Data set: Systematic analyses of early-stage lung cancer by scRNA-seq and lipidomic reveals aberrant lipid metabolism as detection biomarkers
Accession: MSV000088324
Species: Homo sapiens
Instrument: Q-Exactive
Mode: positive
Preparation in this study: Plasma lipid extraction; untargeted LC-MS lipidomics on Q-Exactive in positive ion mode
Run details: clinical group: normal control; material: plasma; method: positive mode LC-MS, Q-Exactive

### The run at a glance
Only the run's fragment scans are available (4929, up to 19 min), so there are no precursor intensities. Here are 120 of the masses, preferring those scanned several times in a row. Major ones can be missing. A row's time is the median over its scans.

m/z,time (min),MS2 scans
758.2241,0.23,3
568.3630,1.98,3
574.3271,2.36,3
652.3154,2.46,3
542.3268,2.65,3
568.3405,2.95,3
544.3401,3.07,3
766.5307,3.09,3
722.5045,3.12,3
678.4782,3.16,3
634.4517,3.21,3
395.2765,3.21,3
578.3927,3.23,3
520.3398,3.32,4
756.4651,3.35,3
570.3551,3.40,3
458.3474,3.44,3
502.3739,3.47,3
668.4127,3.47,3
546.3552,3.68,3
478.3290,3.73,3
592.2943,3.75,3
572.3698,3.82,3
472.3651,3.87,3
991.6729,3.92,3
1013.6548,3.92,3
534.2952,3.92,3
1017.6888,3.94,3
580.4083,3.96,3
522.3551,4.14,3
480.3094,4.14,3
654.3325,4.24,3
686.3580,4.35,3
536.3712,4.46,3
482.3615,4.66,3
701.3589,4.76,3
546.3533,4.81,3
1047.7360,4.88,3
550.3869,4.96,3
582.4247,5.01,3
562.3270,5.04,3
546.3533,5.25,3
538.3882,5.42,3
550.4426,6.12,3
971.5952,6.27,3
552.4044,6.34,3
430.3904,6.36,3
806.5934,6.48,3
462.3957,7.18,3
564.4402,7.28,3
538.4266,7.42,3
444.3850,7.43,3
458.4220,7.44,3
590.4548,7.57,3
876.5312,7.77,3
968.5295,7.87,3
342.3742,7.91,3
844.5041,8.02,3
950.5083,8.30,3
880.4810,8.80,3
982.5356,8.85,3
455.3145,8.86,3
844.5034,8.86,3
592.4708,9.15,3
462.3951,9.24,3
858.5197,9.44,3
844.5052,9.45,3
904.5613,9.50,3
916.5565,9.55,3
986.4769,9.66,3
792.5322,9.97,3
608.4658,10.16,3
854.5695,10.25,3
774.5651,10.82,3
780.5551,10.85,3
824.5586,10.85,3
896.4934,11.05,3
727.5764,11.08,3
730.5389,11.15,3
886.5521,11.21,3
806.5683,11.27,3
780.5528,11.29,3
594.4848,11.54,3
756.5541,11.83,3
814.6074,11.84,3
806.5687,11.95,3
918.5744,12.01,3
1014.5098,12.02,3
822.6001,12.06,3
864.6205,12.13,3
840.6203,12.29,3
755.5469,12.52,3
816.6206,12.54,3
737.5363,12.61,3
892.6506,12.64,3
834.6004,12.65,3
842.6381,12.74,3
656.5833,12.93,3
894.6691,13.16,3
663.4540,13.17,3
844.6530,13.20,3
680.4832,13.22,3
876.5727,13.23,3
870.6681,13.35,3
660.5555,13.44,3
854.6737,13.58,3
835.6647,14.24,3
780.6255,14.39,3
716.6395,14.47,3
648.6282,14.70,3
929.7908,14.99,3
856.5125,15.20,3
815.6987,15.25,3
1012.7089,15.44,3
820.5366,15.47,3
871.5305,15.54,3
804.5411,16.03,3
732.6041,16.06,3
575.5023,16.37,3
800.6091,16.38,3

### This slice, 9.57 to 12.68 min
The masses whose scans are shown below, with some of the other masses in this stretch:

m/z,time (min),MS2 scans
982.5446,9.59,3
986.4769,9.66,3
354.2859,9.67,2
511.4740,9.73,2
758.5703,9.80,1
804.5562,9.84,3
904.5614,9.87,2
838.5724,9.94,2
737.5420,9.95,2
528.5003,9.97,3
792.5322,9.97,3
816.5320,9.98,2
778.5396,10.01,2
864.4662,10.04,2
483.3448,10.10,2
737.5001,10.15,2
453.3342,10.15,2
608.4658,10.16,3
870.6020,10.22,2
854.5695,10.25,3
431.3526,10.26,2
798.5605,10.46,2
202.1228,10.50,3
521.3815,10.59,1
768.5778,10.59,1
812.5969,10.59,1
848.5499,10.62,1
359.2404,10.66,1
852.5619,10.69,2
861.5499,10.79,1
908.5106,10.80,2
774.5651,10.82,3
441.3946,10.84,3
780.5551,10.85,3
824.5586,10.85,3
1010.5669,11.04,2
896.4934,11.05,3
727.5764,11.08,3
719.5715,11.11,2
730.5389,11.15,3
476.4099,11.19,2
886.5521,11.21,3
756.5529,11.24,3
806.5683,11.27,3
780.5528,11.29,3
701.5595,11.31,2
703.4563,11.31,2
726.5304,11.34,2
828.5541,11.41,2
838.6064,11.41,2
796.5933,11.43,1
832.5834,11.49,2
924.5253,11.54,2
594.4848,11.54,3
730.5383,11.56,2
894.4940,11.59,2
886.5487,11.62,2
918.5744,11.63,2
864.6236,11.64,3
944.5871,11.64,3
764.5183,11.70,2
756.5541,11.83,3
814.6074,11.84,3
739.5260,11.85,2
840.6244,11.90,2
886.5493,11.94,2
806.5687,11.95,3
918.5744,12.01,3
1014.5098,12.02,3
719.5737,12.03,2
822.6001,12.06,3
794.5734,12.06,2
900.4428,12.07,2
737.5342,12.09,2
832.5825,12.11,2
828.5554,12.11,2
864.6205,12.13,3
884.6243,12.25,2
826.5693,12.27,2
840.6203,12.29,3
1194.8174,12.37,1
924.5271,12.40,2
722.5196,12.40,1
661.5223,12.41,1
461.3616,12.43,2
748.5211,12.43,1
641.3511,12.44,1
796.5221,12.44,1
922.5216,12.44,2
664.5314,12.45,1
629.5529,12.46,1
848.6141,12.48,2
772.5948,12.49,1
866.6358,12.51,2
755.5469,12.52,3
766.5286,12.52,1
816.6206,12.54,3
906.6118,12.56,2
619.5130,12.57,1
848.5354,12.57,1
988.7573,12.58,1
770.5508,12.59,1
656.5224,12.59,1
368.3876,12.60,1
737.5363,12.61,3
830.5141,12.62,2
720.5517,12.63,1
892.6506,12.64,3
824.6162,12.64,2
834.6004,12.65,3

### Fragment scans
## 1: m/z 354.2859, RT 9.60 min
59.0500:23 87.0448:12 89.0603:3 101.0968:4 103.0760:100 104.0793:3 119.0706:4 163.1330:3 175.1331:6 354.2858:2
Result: Ion C17H40NO6+, likely [M+NH4]+ of C17H36O6; structure open. Likely class: Organooxygen compounds.
Peaks:
- 59.0500: C3H7O+
- 87.0448: C4H7O2+
- 103.0760: C5H11O2+
- 175.1331: C9H19O3+
- 354.2858: precursor
Possible structures for C17H36O6 [M+NH4]+ (probability):
- CCCCOCCOCCOCOCCOCCOCCCC (0.42)
- not listed (0.58)

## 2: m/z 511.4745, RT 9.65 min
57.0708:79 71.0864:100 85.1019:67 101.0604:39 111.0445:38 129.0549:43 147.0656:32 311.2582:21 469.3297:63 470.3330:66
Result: Ion formula C32H63O4+; adduct and structure open. Likely class: Fatty Acyls.
Peaks:
- 57.0708: C4H9+
- 71.0864: C5H11+
- 85.1019: C6H13+
- 101.0604: C5H9O2+
- 111.0445: C6H7O2+
- 129.0549: C6H9O3+
- 147.0656: C6H11O4+
- 311.2582: C19H35O3+

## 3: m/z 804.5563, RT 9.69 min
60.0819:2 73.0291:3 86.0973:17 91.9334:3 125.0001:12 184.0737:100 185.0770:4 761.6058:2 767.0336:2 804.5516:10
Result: Level 3: PC 38:7 | C46H78NO8P | [M+H]+.
Peaks:
- 86.0973: C5H12N+
- 125.0001: C2H6O4P+
- 804.5516: precursor

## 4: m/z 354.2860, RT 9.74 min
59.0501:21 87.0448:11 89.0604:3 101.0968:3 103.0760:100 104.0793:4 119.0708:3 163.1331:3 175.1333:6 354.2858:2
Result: Ion C17H40NO6+, likely [M+NH4]+ of C17H36O6; structure open. Likely class: Organooxygen compounds.
Peaks:
- 59.0501: C3H7O+
- 87.0448: C4H7O2+
- 103.0760: C5H11O2+
- 175.1333: C9H19O3+
- 354.2858: precursor
Possible structures for C17H36O6 [M+NH4]+ (probability):
- CCCCOCCOCCOCOCCOCCOCCCC (0.42)
- not listed (0.58)

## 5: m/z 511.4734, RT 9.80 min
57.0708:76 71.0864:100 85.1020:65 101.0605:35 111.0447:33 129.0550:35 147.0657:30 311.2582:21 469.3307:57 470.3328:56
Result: Ion formula C32H63O4+; adduct and structure open. Likely class: Fatty Acyls.
Peaks:
- 57.0708: C4H9+
- 71.0864: C5H11+
- 85.1020: C6H13+
- 101.0605: C5H9O2+
- 111.0447: C6H7O2+
- 129.0550: C6H9O3+
- 147.0657: C6H11O4+
- 311.2582: C19H35O3+

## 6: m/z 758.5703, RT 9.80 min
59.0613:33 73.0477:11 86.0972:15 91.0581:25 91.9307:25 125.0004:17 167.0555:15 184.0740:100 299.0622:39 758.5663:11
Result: [M+H]+ of PC 34:2, C42H80NO8P (rule-based lipid annotation).
Peaks:
- 86.0972: C5H12N+
- 125.0004: C2H6O4P+
- 758.5663: precursor

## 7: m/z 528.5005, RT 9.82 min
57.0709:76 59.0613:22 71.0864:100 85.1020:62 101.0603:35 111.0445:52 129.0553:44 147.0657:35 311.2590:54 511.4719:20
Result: Ion C32H66NO4+, likely [M+NH4]+ of C32H62O4; structure open. Likely class: Fatty Acyls.
Peaks:
- 57.0709: C4H9+
- 71.0864: C5H11+
- 85.1020: C6H13+
- 101.0603: C5H9O2+
- 111.0445: C6H7O2+
- 129.0553: C6H9O3+
- 147.0657: C6H11O4+
- 511.4719: C32H63O4+ loss of NH3
Possible structures for C32H62O4 [M+NH4]+ (probability):
- bis(11-methyldodecyl) hexanedioate, CC(C)CCCCCCCCCCOC(=O)CCCCC(=O)OCCCCCCCCCCC(C)C (0.23)
- ditridecyl hexanedioate, CCCCCCCCCCCCCOC(=O)CCCCC(=O)OCCCCCCCCCCCCC (0.06)
- bis(3-butylnonyl) hexanedioate, CCCCCCC(CCCC)CCOC(=O)CCCCC(=O)OCCC(CCCC)CCCCCC (0.05)
- not listed (0.66)

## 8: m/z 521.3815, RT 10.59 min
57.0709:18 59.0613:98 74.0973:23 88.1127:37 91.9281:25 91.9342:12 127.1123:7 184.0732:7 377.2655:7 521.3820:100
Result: Ion formula C29H54NaO6+; adduct and structure open. Some main peaks are unassigned, so the spectrum may be mixed.

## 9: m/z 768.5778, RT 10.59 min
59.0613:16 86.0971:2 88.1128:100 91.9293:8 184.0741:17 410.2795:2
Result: Small ions: 88.1128 C5H14N+, 59.0613 C2H7N2+.

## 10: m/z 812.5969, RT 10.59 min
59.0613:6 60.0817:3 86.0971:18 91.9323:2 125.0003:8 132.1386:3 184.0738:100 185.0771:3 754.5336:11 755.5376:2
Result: Small ions: 86.0971 C5H12N+, 59.0613 C2H7N2+.

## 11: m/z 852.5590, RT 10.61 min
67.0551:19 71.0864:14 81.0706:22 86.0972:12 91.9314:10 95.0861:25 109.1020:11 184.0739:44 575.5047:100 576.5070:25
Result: Ion formula C43H83NO13P+; adduct and structure open. Likely class: Glycerophospholipids. This scan alone may not settle the call.
Peaks:
- 67.0551: C5H7+
- 71.0864: C5H11+
- 81.0706: C6H9+
- 95.0861: C7H11+
- 109.1020: C8H13+
- 575.5047: C37H67O4+

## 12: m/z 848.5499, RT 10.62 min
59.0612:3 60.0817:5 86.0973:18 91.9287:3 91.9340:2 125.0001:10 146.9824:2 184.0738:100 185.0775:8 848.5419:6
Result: Best ion formula, uncertain: C45H80NNaO10P+. This ion alone may not settle the call.
Peaks:
- 60.0817: C3H10N+
- 86.0973: C5H12N+
- 848.5419: precursor

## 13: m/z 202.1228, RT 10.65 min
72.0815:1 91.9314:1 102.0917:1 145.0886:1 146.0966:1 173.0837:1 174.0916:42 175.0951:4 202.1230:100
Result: Tentatively 6-ethoxy-2,4-dimethylquinoline, CCOc1ccc2nc(C)cc(C)c2c1 (C13H15NO, [M+H]+). Likely class: Quinolines and derivatives.
Peaks:
- 174.0916: C11H12NO+ loss of C2H4
- 202.1230: precursor
Possible structures for C13H15NO [M+H]+ (probability):
- 6-ethoxy-2,4-dimethylquinoline, CCOc1ccc2nc(C)cc(C)c2c1 (0.67)
- not listed (0.33)

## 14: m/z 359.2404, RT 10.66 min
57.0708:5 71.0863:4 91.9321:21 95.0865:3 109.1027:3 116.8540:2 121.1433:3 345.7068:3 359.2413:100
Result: Ion formula C17H36NaO6+; adduct and structure open. This ion alone may not settle the call.

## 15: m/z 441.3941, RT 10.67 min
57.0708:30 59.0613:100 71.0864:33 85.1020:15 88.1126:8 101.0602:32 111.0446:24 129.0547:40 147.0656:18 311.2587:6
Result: Ion C27H53O4+, likely [M+H]+ of C27H52O4; structure open. Likely class: Fatty Acyls.
Peaks:
- 57.0708: C4H9+
- 71.0864: C5H11+
- 85.1020: C6H13+
- 101.0602: C5H9O2+
- 111.0446: C6H7O2+
- 129.0547: C6H9O3+
- 147.0656: C6H11O4+
- 311.2587: C19H35O3+ loss of C8H18O
Possible structures for C27H52O4 [M+H]+ (probability):
- CCCCCCCCCCCCCOC(=O)CCCCC(=O)OCCCCCCCC (in silico) (0.14)
- not listed (0.86)

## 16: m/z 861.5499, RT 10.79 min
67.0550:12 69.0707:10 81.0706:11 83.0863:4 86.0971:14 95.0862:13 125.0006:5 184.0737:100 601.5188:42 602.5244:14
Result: Small ions: 95.0862 C7H11+, 86.0971 C5H12N+, 81.0706 C6H9+, 69.0707 C5H9+, 67.0550 C5H7+.

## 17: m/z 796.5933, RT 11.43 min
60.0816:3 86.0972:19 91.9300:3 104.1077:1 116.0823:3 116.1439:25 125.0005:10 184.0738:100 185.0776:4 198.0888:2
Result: Small ions: 116.1439 C7H18N+, 86.0972 C5H12N+.

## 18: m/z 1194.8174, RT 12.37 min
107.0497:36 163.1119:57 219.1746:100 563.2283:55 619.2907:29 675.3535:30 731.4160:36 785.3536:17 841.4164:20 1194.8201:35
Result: [M+NH4]+ of C73H108O12, probably Antioxidant 1010, CC(C)(C)c1cc(CCC(=O)OCC(COC(=O)CCc2cc(C(C)(C)C)c(O)c(C(C)(C)C)c2)(COC(=O)CCc2cc(C(C)(C)C)c(O)c(C(C)(C)C)c2)COC(=O)CCc2cc(C(C)(C)C)c(O)c(C(C)(C)C)c2)cc(C(C)(C)C)c1O.
Peaks:
- 107.0497: C7H7O+ hydroxybenzyl
- 163.1119: C11H15O+
- 219.1746: C15H23O+ (piece *Cc1cc(C(C)(C)C)c(O)c(C(C)(C)C)c1)
- 675.3535: C40H51O9+
- 731.4160: C44H59O9+
- 785.3536: C45H53O12+
- 841.4164: C49H61O12+
- 1194.8201: precursor
Possible structures for C73H108O12 [M+NH4]+ (probability):
- Antioxidant 1010, CC(C)(C)c1cc(CCC(=O)OCC(COC(=O)CCc2cc(C(C)(C)C)c(O)c(C(C)(C)C)c2)(COC(=O)CCc2cc(C(C)(C)C)c(O)c(C(C)(C)C)c2)COC(=O)CCc2cc(C(C)(C)C)c(O)c(C(C)(C)C)c2)cc(C(C)(C)C)c1O (0.83)
- not listed (0.17)

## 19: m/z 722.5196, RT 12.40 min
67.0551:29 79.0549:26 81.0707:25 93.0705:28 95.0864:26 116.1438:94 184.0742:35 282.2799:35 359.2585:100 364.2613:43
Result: Best ion formula, uncertain: C41H73NO7P+. This scan alone may not settle the call.
Peaks:
- 67.0551: C5H7+
- 79.0549: C6H7+
- 81.0707: C6H9+
- 93.0705: C7H9+
- 95.0864: C7H11+
- 116.1438: C7H18N+
- 282.2799: C18H36NO+
- 359.2585: C23H35O3+
- 364.2613: C18H39NO4P+

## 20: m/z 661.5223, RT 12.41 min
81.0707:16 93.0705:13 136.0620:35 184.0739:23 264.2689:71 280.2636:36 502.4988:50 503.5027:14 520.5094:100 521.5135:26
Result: Best ion formula, uncertain: C36H74N2O6P+. This scan alone may not settle the call.
Peaks:
- 81.0707: C6H9+
- 93.0705: C7H9+
- 264.2689: C18H34N+
- 280.2636: C18H34NO+
- 502.4988: C34H64NO+
- 520.5094: C34H66NO2+ loss of C2H8NO4P

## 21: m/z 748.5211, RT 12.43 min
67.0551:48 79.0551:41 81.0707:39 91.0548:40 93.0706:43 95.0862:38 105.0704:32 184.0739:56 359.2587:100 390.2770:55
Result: Ion formula C43H75NO7P+; adduct and structure open. Likely class: Glycerophospholipids. This scan alone may not settle the call.
Peaks:
- 67.0551: C5H7+
- 79.0551: C6H7+
- 81.0707: C6H9+
- 91.0548: C7H7+
- 93.0706: C7H9+
- 95.0862: C7H11+
- 105.0704: C8H9+
- 359.2587: C23H35O3+
- 390.2770: C20H41NO4P+

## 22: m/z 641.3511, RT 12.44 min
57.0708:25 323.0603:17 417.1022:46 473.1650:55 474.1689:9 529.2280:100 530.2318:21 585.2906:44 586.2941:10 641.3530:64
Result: Mass differences fit C4H8 to 585.2906. Small ions: 57.0708 C4H9+.

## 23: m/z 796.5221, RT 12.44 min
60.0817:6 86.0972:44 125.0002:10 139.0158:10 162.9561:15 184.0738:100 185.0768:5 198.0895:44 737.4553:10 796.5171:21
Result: A weak lead: PC 34:2, C42H80NO8P, [M+K]+. This ion alone may not settle the call.
Peaks:
- 60.0817: C3H10N+
- 86.0972: C5H12N+
- 162.9561: C2H5KO4P+
- 737.4553: C39H71KO8P+ loss of C3H9N

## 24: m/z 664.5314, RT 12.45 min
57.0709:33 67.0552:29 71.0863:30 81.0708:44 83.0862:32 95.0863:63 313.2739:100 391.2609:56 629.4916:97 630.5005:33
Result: Small ions: 95.0863 C7H11+, 83.0862 C6H11+, 81.0708 C6H9+, 71.0863 C5H11+, 67.0552 C5H7+, 57.0709 C4H9+. Ranked ion formulas (unconfirmed): C36H74NO9+, score 0.13.

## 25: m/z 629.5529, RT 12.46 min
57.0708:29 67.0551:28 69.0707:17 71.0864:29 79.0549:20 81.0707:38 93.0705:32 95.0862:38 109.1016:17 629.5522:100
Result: Best ion formula, uncertain: C37H74NO6+. What was isolated is the M+1 isotope of that ion.

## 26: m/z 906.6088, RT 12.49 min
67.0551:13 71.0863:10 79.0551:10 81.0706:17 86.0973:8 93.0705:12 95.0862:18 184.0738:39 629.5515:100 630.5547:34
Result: phosphatidylinositol; PI 38:3; C47H85O13P; [M+NH4]+.
Peaks:
- 67.0551: C5H7+
- 71.0863: C5H11+
- 79.0551: C6H7+
- 81.0706: C6H9+
- 93.0705: C7H9+
- 95.0862: C7H11+

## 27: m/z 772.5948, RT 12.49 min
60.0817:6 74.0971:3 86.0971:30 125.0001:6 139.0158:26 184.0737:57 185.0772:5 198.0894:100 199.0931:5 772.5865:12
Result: Ion formula C43H83NO8P+; adduct and structure open. Likely class: Glycerophospholipids.
Peaks:
- 60.0817: C3H10N+
- 86.0971: C5H12N+
- 125.0001: C2H6O4P+
- 139.0158: C3H8O4P+
- 198.0894: C6H17NO4P+
- 772.5865: precursor
Possible structures for C43H83NO8P [M]+ (probability):
- CCCCCC=CCC=CCCCCCCCC(=O)OC(COC(=O)CCCCCCCCCCCCCCC)COP(=O)(OC)OCC[N+](C)(C)C (in silico) (0.16)
- not listed (0.84)

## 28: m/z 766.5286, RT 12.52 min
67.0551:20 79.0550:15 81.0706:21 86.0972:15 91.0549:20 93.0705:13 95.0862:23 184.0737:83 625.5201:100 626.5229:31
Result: Best ion formula, uncertain: C43H75NO8P+. What was isolated is the M+2 isotope of that ion.

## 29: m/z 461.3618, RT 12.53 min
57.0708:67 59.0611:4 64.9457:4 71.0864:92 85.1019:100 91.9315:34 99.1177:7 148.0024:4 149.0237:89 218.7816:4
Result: [M+H]+ of C29H48O4; a weak lead is CC(C)CCCCCCCCOC(=O)c1ccccc1C(=O)OCCCCCCCC(C)C or something close to it. Likely class: Benzene and substituted derivatives.
Peaks:
- 57.0708: C4H9+
- 71.0864: C5H11+
- 85.1019: C6H13+
- 99.1177: C7H15+
- 149.0237: C8H5O3+
Possible structures for C29H48O4 [M+H]+ (probability):
- CC(C)CCCCCCCCOC(=O)c1ccccc1C(=O)OCCCCCCCC(C)C (0.11)
- 1-O-decyl 2-O-undecyl benzene-1,2-dicarboxylate, CCCCCCCCCCCOC(=O)c1ccccc1C(=O)OCCCCCCCCCC (0.08)
- CC(C)CCCCCCCCCCOC(=O)c1ccccc1C(=O)OCCCCCC(C)C (0.05)
- 1-O-decyl 2-O-(9-methyldecyl) benzene-1,2-dicarboxylate, CCCCCCCCCCOC(=O)c1ccccc1C(=O)OCCCCCCCCC(C)C (0.04)
- 2-O-(8-methylnonyl) 1-O-undecyl benzene-1,2-dicarboxylate, CCCCCCCCCCCOC(=O)c1ccccc1C(=O)OCCCCCCCC(C)C (0.03)
- not listed (0.69)

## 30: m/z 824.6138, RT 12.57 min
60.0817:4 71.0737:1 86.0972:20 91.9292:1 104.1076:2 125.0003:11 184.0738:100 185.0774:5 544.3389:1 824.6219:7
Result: Ion formula C47H87NO8P+; adduct and structure open. Likely class: Glycerophospholipids.
Peaks:
- 60.0817: C3H10N+
- 86.0972: C5H12N+
- 125.0003: C2H6O4P+
- 824.6219: precursor

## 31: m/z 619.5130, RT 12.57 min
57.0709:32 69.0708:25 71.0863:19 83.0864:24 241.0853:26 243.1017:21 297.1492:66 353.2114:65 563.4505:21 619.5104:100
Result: Mass differences fit C4H8 to 563.4505. Small ions: 83.0864 C6H11+, 71.0863 C5H11+, 69.0708 C5H9+, 57.0709 C4H9+. Ranked ion formulas (unconfirmed): C42H67O3+, score 0.09.

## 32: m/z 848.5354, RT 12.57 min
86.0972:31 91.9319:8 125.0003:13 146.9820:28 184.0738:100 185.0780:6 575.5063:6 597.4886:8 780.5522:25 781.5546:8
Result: Best ion formula, uncertain: C45H80NNaO10P+. This ion alone may not settle the call.
Peaks:
- 86.0972: C5H12N+
- 146.9820: C2H5NaO4P+

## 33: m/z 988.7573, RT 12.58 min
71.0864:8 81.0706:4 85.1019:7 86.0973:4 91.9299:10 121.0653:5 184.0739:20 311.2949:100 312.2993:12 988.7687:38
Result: Small ions: 85.1019 C6H13+, 71.0864 C5H11+.

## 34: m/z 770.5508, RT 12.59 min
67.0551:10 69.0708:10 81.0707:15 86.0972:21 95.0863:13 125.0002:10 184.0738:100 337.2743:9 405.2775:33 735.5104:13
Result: A weak lead: PC 34:5, C42H74NO8P, [M+NH4]+. What was isolated is the M+1 isotope of that ion.

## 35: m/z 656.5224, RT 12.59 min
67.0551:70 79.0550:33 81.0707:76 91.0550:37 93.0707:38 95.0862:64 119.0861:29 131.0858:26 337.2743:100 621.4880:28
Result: The fragments point to diacylglycerol: DG 18:2_20:5, C41H66O5, [M+NH4]+.
Peaks:
- 67.0551: C5H7+
- 79.0550: C6H7+
- 81.0707: C6H9+
- 91.0550: C7H7+
- 93.0707: C7H9+
- 95.0862: C7H11+
- 119.0861: C9H11+
- 131.0858: C10H11+
- 337.2743: C21H37O3+
- 621.4880: C41H65O4+ loss of H2O + NH3

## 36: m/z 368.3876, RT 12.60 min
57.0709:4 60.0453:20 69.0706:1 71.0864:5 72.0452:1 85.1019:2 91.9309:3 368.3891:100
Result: [M+H]+ of C24H49NO; a weak lead is N-docosylacetamide, CCCCCCCCCCCCCCCCCCCCCCNC(C)=O or something close to it. Likely class: Carboxylic acids and derivatives.
Peaks:
- 57.0709: C4H9+
- 60.0453: C2H6NO+
- 71.0864: C5H11+
- 85.1019: C6H13+
- 368.3891: precursor

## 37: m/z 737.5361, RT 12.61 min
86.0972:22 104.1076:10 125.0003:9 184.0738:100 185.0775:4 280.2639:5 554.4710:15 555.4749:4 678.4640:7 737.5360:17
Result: Small ions: 104.1076 C5H14NO+, 86.0972 C5H12N+.

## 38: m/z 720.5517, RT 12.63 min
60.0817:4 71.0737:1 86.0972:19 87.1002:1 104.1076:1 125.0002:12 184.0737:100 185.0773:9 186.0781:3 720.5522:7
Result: PC 31:0, C39H78NO8P, [M+H]+; phosphatidylcholine by its class-specific fragments. Only the total of carbons and double bonds is known.
Peaks:
- 86.0972: C5H12N+
- 125.0002: C2H6O4P+
- 720.5522: precursor

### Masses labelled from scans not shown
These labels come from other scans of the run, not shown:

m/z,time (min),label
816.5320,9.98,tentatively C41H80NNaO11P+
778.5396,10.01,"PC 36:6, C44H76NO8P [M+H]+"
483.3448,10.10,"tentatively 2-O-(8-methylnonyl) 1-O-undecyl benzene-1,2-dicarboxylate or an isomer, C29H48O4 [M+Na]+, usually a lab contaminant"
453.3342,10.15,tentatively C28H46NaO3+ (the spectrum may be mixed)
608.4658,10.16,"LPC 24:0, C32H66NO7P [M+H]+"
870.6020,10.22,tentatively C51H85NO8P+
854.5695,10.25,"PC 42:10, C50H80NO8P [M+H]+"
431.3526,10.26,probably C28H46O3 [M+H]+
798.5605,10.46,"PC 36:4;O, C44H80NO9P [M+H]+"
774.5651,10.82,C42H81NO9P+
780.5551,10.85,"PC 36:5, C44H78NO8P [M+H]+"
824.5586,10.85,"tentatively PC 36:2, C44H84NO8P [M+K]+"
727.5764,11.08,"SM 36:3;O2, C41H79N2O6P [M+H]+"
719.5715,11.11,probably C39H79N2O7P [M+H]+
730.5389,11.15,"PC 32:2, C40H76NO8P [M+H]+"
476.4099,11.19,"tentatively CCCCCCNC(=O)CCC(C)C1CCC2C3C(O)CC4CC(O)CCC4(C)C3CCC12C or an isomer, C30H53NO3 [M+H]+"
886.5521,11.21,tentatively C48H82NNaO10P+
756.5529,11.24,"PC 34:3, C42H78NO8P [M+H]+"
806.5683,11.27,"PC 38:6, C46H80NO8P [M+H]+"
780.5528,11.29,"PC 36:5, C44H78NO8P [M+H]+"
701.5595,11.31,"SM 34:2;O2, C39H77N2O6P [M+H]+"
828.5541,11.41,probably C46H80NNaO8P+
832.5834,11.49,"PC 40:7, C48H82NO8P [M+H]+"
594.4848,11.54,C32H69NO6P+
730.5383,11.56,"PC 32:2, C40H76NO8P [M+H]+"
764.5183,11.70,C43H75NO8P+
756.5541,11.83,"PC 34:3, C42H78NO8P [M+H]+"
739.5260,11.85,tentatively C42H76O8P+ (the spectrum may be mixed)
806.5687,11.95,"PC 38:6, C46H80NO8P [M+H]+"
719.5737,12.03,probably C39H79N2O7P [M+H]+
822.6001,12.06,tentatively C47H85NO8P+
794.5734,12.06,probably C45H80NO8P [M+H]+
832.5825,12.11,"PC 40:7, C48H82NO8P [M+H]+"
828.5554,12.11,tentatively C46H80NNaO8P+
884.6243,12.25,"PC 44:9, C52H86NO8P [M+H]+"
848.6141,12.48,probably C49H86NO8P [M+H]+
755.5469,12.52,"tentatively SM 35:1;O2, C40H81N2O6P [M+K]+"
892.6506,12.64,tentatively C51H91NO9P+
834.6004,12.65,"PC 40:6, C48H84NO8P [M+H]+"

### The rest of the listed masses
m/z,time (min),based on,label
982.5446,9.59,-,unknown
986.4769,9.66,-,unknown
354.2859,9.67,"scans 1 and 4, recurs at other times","probably C17H36O6 [M+NH4]+ (perhaps background, or a peak's tail)"
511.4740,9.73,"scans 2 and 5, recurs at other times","C32H63O4+ (perhaps background, or a peak's tail)"
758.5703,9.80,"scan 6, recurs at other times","PC 34:2, C42H80NO8P [M+H]+ (perhaps background, or a peak's tail)"
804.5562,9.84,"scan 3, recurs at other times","PC 38:7, C46H78NO8P [M+H]+ (perhaps background, or a peak's tail)"
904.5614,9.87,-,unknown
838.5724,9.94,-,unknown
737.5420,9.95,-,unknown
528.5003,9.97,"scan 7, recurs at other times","probably C32H62O4 [M+NH4]+ (perhaps background, or a peak's tail)"
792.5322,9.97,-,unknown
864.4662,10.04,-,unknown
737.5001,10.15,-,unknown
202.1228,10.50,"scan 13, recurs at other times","tentatively 6-ethoxy-2,4-dimethylquinoline, C13H15NO [M+H]+ (perhaps background, or a peak's tail)"
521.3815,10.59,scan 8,probably C29H54NaO6+ (the spectrum may be mixed)
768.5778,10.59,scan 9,unknown
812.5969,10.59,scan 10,unknown
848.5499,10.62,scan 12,tentatively C45H80NNaO10P+
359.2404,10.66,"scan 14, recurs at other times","probably C17H36NaO6+ (perhaps background, or a peak's tail)"
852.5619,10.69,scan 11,probably C43H83NO13P+
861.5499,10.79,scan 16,unknown
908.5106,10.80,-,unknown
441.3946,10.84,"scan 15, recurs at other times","probably C27H52O4 [M+H]+ (perhaps background, or a peak's tail)"
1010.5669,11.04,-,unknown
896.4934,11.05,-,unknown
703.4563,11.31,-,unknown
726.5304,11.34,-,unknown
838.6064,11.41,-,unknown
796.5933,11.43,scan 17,unknown
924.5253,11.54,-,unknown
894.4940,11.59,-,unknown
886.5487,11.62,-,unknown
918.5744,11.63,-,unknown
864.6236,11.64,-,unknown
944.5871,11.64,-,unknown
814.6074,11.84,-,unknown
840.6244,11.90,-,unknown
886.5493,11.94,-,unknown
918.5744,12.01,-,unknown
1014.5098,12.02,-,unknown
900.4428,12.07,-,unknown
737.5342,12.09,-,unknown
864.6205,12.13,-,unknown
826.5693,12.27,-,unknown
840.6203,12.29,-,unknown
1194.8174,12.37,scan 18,"likely Antioxidant 1010, C73H108O12 [M+NH4]+, usually a lab contaminant"
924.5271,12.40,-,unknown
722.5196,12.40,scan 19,tentatively C41H73NO7P+
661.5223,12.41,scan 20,tentatively C36H74N2O6P+
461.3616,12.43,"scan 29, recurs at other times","tentatively CC(C)CCCCCCCCOC(=O)c1ccccc1C(=O)OCCCCCCCC(C)C or an isomer, C29H48O4 [M+H]+, usually a lab contaminant (perhaps background, or a peak's tail)"
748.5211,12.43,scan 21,probably C43H75NO7P+
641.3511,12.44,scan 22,unknown
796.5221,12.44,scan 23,"tentatively PC 34:2, C42H80NO8P [M+K]+"
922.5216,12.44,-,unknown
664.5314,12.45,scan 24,unknown
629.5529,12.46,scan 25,perhaps an isotope peak of C37H74NO6+
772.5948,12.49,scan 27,C43H83NO8P+
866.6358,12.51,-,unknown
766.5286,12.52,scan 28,perhaps an isotope peak of C43H75NO8P+
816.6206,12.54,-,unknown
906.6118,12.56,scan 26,"PI 38:3, C47H85O13P [M+NH4]+"
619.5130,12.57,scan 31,unknown
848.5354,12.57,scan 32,tentatively C45H80NNaO10P+
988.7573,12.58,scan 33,unknown
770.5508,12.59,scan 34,perhaps an isotope peak of C42H78N2O8P+
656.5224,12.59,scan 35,"DG 18:2_20:5, C41H66O5 [M+NH4]+"
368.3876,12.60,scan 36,"tentatively N-docosylacetamide or an isomer, C24H49NO [M+H]+"
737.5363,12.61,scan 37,unknown
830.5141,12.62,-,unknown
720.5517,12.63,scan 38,"PC 31:0, C39H78NO8P [M+H]+"
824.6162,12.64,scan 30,C47H87NO8P+